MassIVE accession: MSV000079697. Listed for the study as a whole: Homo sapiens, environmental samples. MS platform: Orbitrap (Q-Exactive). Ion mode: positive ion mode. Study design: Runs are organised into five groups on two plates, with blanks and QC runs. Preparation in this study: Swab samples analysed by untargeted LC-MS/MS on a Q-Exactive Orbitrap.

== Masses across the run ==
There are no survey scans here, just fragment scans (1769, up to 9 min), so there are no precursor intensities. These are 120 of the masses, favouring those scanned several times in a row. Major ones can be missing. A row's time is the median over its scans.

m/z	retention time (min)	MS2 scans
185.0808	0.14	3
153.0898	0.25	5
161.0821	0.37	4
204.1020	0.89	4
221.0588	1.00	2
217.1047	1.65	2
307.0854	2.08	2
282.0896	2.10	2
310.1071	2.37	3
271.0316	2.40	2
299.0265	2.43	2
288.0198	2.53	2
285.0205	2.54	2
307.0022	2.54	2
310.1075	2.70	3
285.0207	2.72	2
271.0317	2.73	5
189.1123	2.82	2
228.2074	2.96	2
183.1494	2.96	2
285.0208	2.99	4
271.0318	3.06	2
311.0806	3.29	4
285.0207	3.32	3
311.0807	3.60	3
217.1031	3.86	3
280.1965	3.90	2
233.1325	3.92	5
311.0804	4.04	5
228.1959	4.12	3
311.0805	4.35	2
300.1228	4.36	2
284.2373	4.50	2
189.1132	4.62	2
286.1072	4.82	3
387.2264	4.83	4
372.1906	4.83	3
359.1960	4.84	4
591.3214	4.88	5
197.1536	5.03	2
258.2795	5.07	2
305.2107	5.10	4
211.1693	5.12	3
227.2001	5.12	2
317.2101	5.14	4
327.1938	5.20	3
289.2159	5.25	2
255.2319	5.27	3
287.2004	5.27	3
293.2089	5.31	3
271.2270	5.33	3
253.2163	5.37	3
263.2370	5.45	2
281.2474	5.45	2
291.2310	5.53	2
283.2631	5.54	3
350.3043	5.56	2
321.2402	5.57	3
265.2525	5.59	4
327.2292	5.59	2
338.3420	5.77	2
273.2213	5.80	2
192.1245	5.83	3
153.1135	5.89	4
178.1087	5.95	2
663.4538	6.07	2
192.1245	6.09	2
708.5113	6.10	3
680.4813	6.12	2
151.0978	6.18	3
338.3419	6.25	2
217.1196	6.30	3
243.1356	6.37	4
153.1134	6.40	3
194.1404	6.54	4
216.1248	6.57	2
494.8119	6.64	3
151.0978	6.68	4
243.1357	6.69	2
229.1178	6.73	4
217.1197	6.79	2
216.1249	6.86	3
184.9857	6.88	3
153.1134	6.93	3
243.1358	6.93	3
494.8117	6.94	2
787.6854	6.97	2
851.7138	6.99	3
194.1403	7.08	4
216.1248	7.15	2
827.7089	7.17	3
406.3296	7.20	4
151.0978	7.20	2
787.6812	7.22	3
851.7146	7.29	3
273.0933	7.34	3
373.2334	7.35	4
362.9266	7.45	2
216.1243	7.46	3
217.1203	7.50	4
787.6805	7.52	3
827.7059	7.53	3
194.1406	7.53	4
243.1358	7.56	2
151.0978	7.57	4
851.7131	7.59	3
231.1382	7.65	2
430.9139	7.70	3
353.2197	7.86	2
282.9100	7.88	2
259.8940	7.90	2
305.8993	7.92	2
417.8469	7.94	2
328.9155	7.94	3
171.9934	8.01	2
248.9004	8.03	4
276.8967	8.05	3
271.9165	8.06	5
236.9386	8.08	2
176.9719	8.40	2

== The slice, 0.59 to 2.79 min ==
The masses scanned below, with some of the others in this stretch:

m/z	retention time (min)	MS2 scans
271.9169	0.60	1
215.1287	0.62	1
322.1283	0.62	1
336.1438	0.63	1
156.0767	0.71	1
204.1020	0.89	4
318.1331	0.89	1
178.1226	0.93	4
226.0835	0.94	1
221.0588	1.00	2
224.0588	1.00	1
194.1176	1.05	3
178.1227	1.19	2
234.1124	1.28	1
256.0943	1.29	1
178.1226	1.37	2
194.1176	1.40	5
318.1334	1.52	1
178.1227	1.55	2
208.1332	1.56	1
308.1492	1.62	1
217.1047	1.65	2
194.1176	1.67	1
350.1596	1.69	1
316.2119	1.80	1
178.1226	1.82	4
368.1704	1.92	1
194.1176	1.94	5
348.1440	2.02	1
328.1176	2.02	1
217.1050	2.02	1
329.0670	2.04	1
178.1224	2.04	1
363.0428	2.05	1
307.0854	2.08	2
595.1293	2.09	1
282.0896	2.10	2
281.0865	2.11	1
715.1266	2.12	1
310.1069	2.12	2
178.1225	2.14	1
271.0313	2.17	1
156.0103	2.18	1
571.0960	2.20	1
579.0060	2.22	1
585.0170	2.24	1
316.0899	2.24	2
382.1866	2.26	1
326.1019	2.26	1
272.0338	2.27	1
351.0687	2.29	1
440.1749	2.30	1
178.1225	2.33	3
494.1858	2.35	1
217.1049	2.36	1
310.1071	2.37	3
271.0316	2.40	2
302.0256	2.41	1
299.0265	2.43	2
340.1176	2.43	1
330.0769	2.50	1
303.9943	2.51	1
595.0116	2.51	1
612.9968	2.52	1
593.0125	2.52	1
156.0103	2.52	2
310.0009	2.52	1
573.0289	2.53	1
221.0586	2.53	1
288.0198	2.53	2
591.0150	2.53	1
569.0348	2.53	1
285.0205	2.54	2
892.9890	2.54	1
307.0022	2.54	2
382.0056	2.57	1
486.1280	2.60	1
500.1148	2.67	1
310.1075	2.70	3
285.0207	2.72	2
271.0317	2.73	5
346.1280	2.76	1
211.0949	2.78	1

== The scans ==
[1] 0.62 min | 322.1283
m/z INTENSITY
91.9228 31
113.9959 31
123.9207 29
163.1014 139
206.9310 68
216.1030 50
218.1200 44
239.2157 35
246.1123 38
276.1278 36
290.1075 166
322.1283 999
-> Best ion formula, uncertain: C16H20NO6+. Another ion of the same compound would help confirm this.

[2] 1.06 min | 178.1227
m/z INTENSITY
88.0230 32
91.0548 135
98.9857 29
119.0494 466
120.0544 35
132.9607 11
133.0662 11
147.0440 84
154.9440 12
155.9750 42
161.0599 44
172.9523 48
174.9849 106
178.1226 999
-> The ion is C11H16NO+. (p = 1.00).
Assigned peaks:
- 91.0548 C7H7+
- 119.0494 C8H7O+
- 178.1226 precursor

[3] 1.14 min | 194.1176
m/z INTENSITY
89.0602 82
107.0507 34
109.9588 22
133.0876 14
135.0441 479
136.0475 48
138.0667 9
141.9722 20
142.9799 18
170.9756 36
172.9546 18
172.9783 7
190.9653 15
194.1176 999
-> The ion is C11H16NO2+. (p = 0.99).
Assigned peaks:
- 135.0441 C8H7O2+
- 194.1176 precursor

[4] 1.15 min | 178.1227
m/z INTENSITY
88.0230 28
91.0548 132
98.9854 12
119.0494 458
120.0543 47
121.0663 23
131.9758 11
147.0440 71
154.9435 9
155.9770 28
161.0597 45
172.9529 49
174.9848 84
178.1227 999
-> The ion is C11H16NO+. (p = 1.00).
Assigned peaks:
- 91.0548 C7H7+
- 119.0494 C8H7O+
- 178.1227 precursor

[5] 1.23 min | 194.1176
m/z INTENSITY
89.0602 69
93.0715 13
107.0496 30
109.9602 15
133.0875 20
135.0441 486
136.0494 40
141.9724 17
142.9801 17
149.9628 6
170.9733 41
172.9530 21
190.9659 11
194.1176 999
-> The ion is C11H16NO2+. (p = 0.99).
Assigned peaks:
- 107.0496 C7H7O+
- 135.0441 C8H7O2+
- 194.1176 precursor

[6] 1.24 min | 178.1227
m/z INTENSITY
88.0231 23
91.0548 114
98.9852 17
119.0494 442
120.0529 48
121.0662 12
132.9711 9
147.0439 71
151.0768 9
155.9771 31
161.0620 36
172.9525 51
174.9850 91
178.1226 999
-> The ion is C11H16NO+. (p = 1.00).
Assigned peaks:
- 91.0548 C7H7+
- 119.0494 C8H7O+
- 178.1226 precursor

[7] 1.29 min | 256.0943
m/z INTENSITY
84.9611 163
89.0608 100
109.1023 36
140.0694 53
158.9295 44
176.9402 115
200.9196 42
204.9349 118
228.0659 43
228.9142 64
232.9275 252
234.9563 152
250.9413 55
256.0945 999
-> Reads as inorganic or metal-containing ion. (p = 0.80)

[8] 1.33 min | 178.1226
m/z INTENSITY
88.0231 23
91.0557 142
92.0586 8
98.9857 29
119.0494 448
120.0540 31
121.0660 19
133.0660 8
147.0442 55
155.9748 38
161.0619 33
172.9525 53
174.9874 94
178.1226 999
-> The ion is C11H16NO+. (p = 1.00).
Assigned peaks:
- 119.0494 C8H7O+
- 121.0660 C8H9O+
- 178.1226 precursor

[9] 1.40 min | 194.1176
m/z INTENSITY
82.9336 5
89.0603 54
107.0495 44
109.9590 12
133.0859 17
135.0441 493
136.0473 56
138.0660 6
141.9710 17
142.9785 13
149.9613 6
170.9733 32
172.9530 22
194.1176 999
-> The ion is C11H16NO2+. (p = 0.99).
Assigned peaks:
- 107.0495 C7H7O+
- 135.0441 C8H7O2+
- 194.1176 precursor

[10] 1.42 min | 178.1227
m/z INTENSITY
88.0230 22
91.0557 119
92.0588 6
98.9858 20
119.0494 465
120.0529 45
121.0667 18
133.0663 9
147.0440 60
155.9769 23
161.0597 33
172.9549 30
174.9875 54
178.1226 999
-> The ion is C11H16NO+. (p = 1.00).
Assigned peaks:
- 119.0494 C8H7O+
- 178.1226 precursor

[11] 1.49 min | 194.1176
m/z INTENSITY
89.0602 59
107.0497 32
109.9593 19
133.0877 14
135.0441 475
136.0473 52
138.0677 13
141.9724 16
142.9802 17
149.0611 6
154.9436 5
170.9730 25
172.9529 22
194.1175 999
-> The ion is C11H16NO2+. (p = 0.99).
Assigned peaks:
- 107.0497 C7H7O+
- 135.0441 C8H7O2+
- 194.1175 precursor

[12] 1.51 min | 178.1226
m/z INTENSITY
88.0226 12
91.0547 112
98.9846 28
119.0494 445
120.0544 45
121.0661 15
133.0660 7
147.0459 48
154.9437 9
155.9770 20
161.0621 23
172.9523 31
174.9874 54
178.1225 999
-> The ion is C11H16NO+. (p = 1.00).
Assigned peaks:
- 91.0547 C7H7+
- 119.0494 C8H7O+
- 178.1225 precursor

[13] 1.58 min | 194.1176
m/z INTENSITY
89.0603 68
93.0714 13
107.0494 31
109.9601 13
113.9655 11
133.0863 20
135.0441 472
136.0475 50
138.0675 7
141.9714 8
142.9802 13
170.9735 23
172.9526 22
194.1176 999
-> The ion is C11H16NO2+. (p = 0.99).
Assigned peaks:
- 107.0494 C7H7O+
- 135.0441 C8H7O2+
- 194.1176 precursor

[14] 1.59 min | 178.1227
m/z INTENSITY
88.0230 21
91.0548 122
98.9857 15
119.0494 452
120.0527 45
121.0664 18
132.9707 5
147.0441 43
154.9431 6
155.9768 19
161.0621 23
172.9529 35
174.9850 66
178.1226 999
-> The ion is C11H16NO+. (p = 1.00).
Assigned peaks:
- 91.0548 C7H7+
- 119.0494 C8H7O+
- 178.1226 precursor

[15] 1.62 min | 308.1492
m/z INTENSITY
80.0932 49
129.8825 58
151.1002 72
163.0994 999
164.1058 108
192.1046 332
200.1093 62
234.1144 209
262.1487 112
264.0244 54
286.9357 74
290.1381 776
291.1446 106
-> Best ion formula, uncertain: C16H22NO5+. Another ion of the same compound would help confirm this. (p = 0.57).
Assigned peaks:
- 163.0994 C10H13NO+•
- 234.1144 C13H16NO3+
- 290.1381 C16H20NO4+

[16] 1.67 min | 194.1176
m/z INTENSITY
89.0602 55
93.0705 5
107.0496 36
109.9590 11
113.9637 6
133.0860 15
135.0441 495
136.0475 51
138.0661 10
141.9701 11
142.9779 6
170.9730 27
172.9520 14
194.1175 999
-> The ion is C11H16NO2+. (p = 0.99).
Assigned peaks:
- 107.0496 C7H7O+
- 135.0441 C8H7O2+
- 194.1175 precursor

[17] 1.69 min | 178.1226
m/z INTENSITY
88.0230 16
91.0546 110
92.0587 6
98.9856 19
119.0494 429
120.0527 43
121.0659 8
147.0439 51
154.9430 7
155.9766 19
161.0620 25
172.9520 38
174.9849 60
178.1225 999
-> The ion is C11H16NO+. (p = 1.00).
Assigned peaks:
- 91.0546 C7H7+
- 119.0494 C8H7O+
- 178.1225 precursor

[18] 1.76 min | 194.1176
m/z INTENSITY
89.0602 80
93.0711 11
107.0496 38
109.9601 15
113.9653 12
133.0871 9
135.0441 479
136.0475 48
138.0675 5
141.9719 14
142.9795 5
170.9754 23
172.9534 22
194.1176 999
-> The ion is C11H16NO2+. (p = 0.99).
Assigned peaks:
- 107.0496 C7H7O+
- 135.0441 C8H7O2+
- 194.1176 precursor

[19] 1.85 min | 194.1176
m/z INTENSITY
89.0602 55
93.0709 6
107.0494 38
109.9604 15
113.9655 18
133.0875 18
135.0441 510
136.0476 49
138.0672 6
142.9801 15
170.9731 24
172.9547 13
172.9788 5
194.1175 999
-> The ion is C11H16NO2+. (p = 0.99).
Assigned peaks:
- 107.0494 C7H7O+
- 135.0441 C8H7O2+
- 194.1175 precursor

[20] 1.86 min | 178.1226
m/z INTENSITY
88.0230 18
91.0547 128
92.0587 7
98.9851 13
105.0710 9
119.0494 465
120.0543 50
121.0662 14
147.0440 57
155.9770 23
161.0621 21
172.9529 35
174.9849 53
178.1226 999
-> The ion is C11H16NO+. (p = 1.00).
Assigned peaks:
- 91.0547 C7H7+
- 119.0494 C8H7O+
- 178.1226 precursor

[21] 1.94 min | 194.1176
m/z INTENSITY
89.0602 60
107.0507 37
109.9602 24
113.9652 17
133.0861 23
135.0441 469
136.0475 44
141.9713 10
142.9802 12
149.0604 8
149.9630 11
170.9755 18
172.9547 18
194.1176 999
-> The ion is C11H16NO2+. (p = 0.99).
Assigned peaks:
- 135.0441 C8H7O2+
- 194.1176 precursor

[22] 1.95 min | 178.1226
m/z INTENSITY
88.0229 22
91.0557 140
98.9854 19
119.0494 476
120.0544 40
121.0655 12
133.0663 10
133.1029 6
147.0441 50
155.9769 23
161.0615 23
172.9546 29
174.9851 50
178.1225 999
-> The ion is C11H16NO+. (p = 1.00).
Assigned peaks:
- 119.0494 C8H7O+
- 178.1225 precursor

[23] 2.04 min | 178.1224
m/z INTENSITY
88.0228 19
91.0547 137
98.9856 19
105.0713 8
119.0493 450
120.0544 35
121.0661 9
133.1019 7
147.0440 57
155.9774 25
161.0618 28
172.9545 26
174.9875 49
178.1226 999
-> The ion is C11H16NO+. (p = 1.00).
Assigned peaks:
- 91.0547 C7H7+
- 119.0493 C8H7O+
- 178.1226 precursor

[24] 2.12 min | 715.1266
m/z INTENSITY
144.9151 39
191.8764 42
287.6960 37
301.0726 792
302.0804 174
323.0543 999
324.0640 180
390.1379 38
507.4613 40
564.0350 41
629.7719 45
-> Formula candidates: C29H32O19P+, score 0.30.

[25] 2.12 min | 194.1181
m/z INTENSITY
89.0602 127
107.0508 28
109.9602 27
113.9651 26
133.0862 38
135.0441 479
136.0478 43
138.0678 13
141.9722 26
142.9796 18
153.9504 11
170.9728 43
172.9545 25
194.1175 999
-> The ion is C11H16NO2+. (p = 0.99).
Assigned peaks:
- 135.0441 C8H7O2+
- 194.1175 precursor

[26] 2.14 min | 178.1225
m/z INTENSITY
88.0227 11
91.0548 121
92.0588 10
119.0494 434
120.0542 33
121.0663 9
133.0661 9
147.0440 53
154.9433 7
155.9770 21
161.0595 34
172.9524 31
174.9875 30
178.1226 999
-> The ion is C11H16NO+. (p = 1.00).
Assigned peaks:
- 91.0548 C7H7+
- 119.0494 C8H7O+
- 178.1226 precursor

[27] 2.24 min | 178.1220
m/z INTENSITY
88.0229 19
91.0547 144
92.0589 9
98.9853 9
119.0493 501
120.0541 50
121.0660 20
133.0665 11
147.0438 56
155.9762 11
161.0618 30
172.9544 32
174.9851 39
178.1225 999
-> The ion is C11H16NO+. (p = 1.00).
Assigned peaks:
- 91.0547 C7H7+
- 119.0493 C8H7O+
- 178.1225 precursor

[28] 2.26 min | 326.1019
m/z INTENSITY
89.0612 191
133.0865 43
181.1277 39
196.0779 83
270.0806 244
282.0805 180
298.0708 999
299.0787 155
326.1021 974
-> The ion is C18H16NO5+. This scan alone may not settle the call. (p = 0.92).
Assigned peaks:
- 298.0708 C16H12NO5+
- 299.0787 C16H13NO5+•
- 326.1021 precursor

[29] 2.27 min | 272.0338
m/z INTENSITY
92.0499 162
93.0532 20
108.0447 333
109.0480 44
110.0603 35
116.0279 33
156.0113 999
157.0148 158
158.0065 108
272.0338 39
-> Formula candidates: C9H10N3O5S+, score 0.88. If right, neutral C9H9N3O5S, [M+H]+. If C9H10N3O5S+: assigned ions: 156.0113 C6H6NO2S+, 108.0447 C6H6NO+, 92.0499 C6H6N+.

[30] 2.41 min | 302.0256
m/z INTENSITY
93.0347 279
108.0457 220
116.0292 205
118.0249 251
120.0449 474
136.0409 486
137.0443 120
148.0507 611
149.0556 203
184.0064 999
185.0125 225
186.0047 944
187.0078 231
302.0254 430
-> Formula candidates: C10H12N3O4S2+, score 0.09.

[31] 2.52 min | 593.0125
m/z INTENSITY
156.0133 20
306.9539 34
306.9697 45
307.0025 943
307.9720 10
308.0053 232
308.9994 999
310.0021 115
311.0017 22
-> Best ion formula, uncertain: C20H18Cl2N8NaO4S2+. The selected precursor is its M+2 isotope peak. (p = 0.73)

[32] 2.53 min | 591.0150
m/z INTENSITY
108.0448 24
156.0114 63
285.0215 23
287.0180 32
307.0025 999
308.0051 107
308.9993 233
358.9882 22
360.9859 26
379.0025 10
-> The ion is C20H18Cl2N8NaO4S2+. (p = 0.97) Likely class: Benzene and substituted derivatives.

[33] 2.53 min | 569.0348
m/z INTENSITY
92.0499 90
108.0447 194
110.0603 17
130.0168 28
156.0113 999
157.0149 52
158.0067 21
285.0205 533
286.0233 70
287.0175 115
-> The ion is C20H19Cl2N8O4S2+. (p = 1.00). Likely class: Benzene and substituted derivatives.
Assigned peaks:
- 92.0499 C6H6N+
- 108.0447 C6H6NO+

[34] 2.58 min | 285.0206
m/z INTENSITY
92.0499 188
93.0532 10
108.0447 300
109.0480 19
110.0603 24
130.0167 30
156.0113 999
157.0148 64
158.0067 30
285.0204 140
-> [M+H]+, C10H9ClN4O2S, S(=O)(=O)(Nc1ccc(Cl)nn1)c1ccc(N)cc1, Sulfachloropyridazine [level 2] Ambiguous: Sulfaclozine (Nc1ccc(S(=O)(=O)Nc2cncc(Cl)n2)cc1) fits too. Class: Benzenoids / Benzene and substituted derivatives.
Assigned peaks:
- 92.0499 C6H6N+
- 108.0447 C6H6NO+
- 110.0603 C6H8NO+
- 130.0167 C4H5ClN3+
- 156.0113 C6H6NO2S+
- 285.0204 precursor

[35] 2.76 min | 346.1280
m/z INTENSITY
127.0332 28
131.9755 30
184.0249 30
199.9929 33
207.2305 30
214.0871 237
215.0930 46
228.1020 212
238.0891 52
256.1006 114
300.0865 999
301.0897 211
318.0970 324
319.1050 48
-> Precursor ion composition C18H20NO6+; no structure assigned.
Assigned peaks:
- 214.0871 C13H12NO2+
- 228.1020 C14H14NO2+
- 300.0865 C16H14NO5+
- 318.0970 C16H16NO6+

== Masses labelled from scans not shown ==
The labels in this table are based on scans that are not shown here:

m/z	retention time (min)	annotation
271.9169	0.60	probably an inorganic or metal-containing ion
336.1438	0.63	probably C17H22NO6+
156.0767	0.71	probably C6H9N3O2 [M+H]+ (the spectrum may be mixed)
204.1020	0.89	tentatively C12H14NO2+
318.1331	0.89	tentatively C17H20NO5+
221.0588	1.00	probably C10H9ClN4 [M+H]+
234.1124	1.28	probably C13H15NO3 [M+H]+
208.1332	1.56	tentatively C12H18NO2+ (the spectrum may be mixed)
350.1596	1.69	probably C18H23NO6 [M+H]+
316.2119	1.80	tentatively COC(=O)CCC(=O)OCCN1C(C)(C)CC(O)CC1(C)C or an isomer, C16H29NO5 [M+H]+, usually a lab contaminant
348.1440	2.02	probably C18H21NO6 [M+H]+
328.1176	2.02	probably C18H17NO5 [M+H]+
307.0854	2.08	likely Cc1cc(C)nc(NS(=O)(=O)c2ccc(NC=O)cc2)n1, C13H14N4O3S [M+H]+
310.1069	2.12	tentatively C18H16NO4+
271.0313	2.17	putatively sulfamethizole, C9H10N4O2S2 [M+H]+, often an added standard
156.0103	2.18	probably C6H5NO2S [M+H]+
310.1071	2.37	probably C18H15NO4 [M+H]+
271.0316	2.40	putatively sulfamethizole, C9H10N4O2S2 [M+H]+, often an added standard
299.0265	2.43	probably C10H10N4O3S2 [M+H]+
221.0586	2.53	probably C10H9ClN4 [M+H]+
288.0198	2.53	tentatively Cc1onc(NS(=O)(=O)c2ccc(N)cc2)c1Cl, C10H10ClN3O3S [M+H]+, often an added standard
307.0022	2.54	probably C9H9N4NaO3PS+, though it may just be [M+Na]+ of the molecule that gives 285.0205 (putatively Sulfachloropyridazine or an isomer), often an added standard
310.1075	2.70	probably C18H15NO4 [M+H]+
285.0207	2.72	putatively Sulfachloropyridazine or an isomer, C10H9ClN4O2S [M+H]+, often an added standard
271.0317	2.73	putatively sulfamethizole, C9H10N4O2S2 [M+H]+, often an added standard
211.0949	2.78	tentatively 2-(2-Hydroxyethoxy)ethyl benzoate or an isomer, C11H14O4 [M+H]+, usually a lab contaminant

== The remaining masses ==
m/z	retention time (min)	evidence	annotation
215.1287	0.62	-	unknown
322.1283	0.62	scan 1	tentatively C16H20NO6+
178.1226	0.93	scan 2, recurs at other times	C11H16NO+ (perhaps background, or a peak's tail)
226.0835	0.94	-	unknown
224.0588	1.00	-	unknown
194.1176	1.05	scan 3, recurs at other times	C11H16NO2+ (perhaps background, or a peak's tail)
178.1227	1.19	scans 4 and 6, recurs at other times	C11H16NO+ (perhaps background, or a peak's tail)
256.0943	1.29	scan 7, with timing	probably [M+Na]+ of the molecule that gives 234.1124 (C13H15NO3)
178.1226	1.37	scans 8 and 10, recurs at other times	C11H16NO+ (perhaps background, or a peak's tail)
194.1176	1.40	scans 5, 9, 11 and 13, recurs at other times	C11H16NO2+ (perhaps background, or a peak's tail)
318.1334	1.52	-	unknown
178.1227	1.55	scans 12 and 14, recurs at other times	C11H16NO+ (perhaps background, or a peak's tail)
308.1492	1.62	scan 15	tentatively C16H22NO5+
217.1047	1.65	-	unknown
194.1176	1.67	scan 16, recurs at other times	C11H16NO2+ (perhaps background, or a peak's tail)
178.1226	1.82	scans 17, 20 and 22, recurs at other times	C11H16NO+ (perhaps background, or a peak's tail)
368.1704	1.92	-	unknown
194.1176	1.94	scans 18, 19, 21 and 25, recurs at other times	C11H16NO2+ (perhaps background, or a peak's tail)
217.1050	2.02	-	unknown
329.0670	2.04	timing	probably [M+Na]+ of the molecule that gives 307.0854 (likely Cc1cc(C)nc(NS(=O)(=O)c2ccc(NC=O)cc2)n1)
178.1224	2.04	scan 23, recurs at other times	C11H16NO+ (perhaps background, or a peak's tail)
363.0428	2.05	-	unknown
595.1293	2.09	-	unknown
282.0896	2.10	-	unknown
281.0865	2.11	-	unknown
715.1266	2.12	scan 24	unknown
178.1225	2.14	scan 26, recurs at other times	C11H16NO+ (perhaps background, or a peak's tail)
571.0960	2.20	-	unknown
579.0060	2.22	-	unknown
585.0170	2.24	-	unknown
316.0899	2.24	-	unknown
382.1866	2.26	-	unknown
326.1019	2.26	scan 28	probably C18H16NO5+
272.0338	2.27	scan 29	unknown
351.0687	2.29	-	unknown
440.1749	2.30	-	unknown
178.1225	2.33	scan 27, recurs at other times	C11H16NO+ (perhaps background, or a peak's tail)
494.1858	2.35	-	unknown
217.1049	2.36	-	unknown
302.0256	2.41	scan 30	unknown
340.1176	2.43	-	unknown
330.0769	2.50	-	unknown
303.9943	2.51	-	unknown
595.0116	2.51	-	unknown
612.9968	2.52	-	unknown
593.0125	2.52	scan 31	perhaps an isotope peak of C20H18Cl2N8NaO4S2+
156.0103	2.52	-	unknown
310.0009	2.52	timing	probably [M+Na]+ of the molecule that gives 288.0198 (tentatively Cc1onc(NS(=O)(=O)c2ccc(N)cc2)c1Cl), often an added standard
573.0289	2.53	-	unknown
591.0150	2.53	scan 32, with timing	probably [2M+Na]+ of the molecule that gives 285.0205 (putatively Sulfachloropyridazine or an isomer), often an added standard
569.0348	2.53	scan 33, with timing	probably [2M+H]+ of the molecule that gives 285.0205 (putatively Sulfachloropyridazine or an isomer), often an added standard
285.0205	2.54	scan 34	putatively Sulfachloropyridazine or an isomer, C10H9ClN4O2S [M+H]+, often an added standard
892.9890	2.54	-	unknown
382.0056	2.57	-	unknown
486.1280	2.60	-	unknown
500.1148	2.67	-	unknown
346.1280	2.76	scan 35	C18H20NO6+

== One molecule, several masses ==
- At 1.28 min, 2 masses probably come from one molecule, C13H15NO3: 234.1124 [M+H]+ and 256.0943 [M+Na]+.
- At 2.08 min, 2 masses probably come from one molecule, likely Cc1cc(C)nc(NS(=O)(=O)c2ccc(NC=O)cc2)n1 (C13H14N4O3S): 307.0854 [M+H]+ and 329.0670 [M+Na]+.
- At 2.53 min, 2 masses probably come from one molecule, tentatively Cc1onc(NS(=O)(=O)c2ccc(N)cc2)c1Cl (C10H10ClN3O3S), often an added standard: 288.0198 [M+H]+ and 310.0009 [M+Na]+.
- At 2.54 min, 3 masses probably come from one molecule, putatively Sulfachloropyridazine or an isomer (C10H9ClN4O2S), often an added standard: 285.0205 [M+H]+, 569.0348 [2M+H]+ and 591.0150 [2M+Na]+.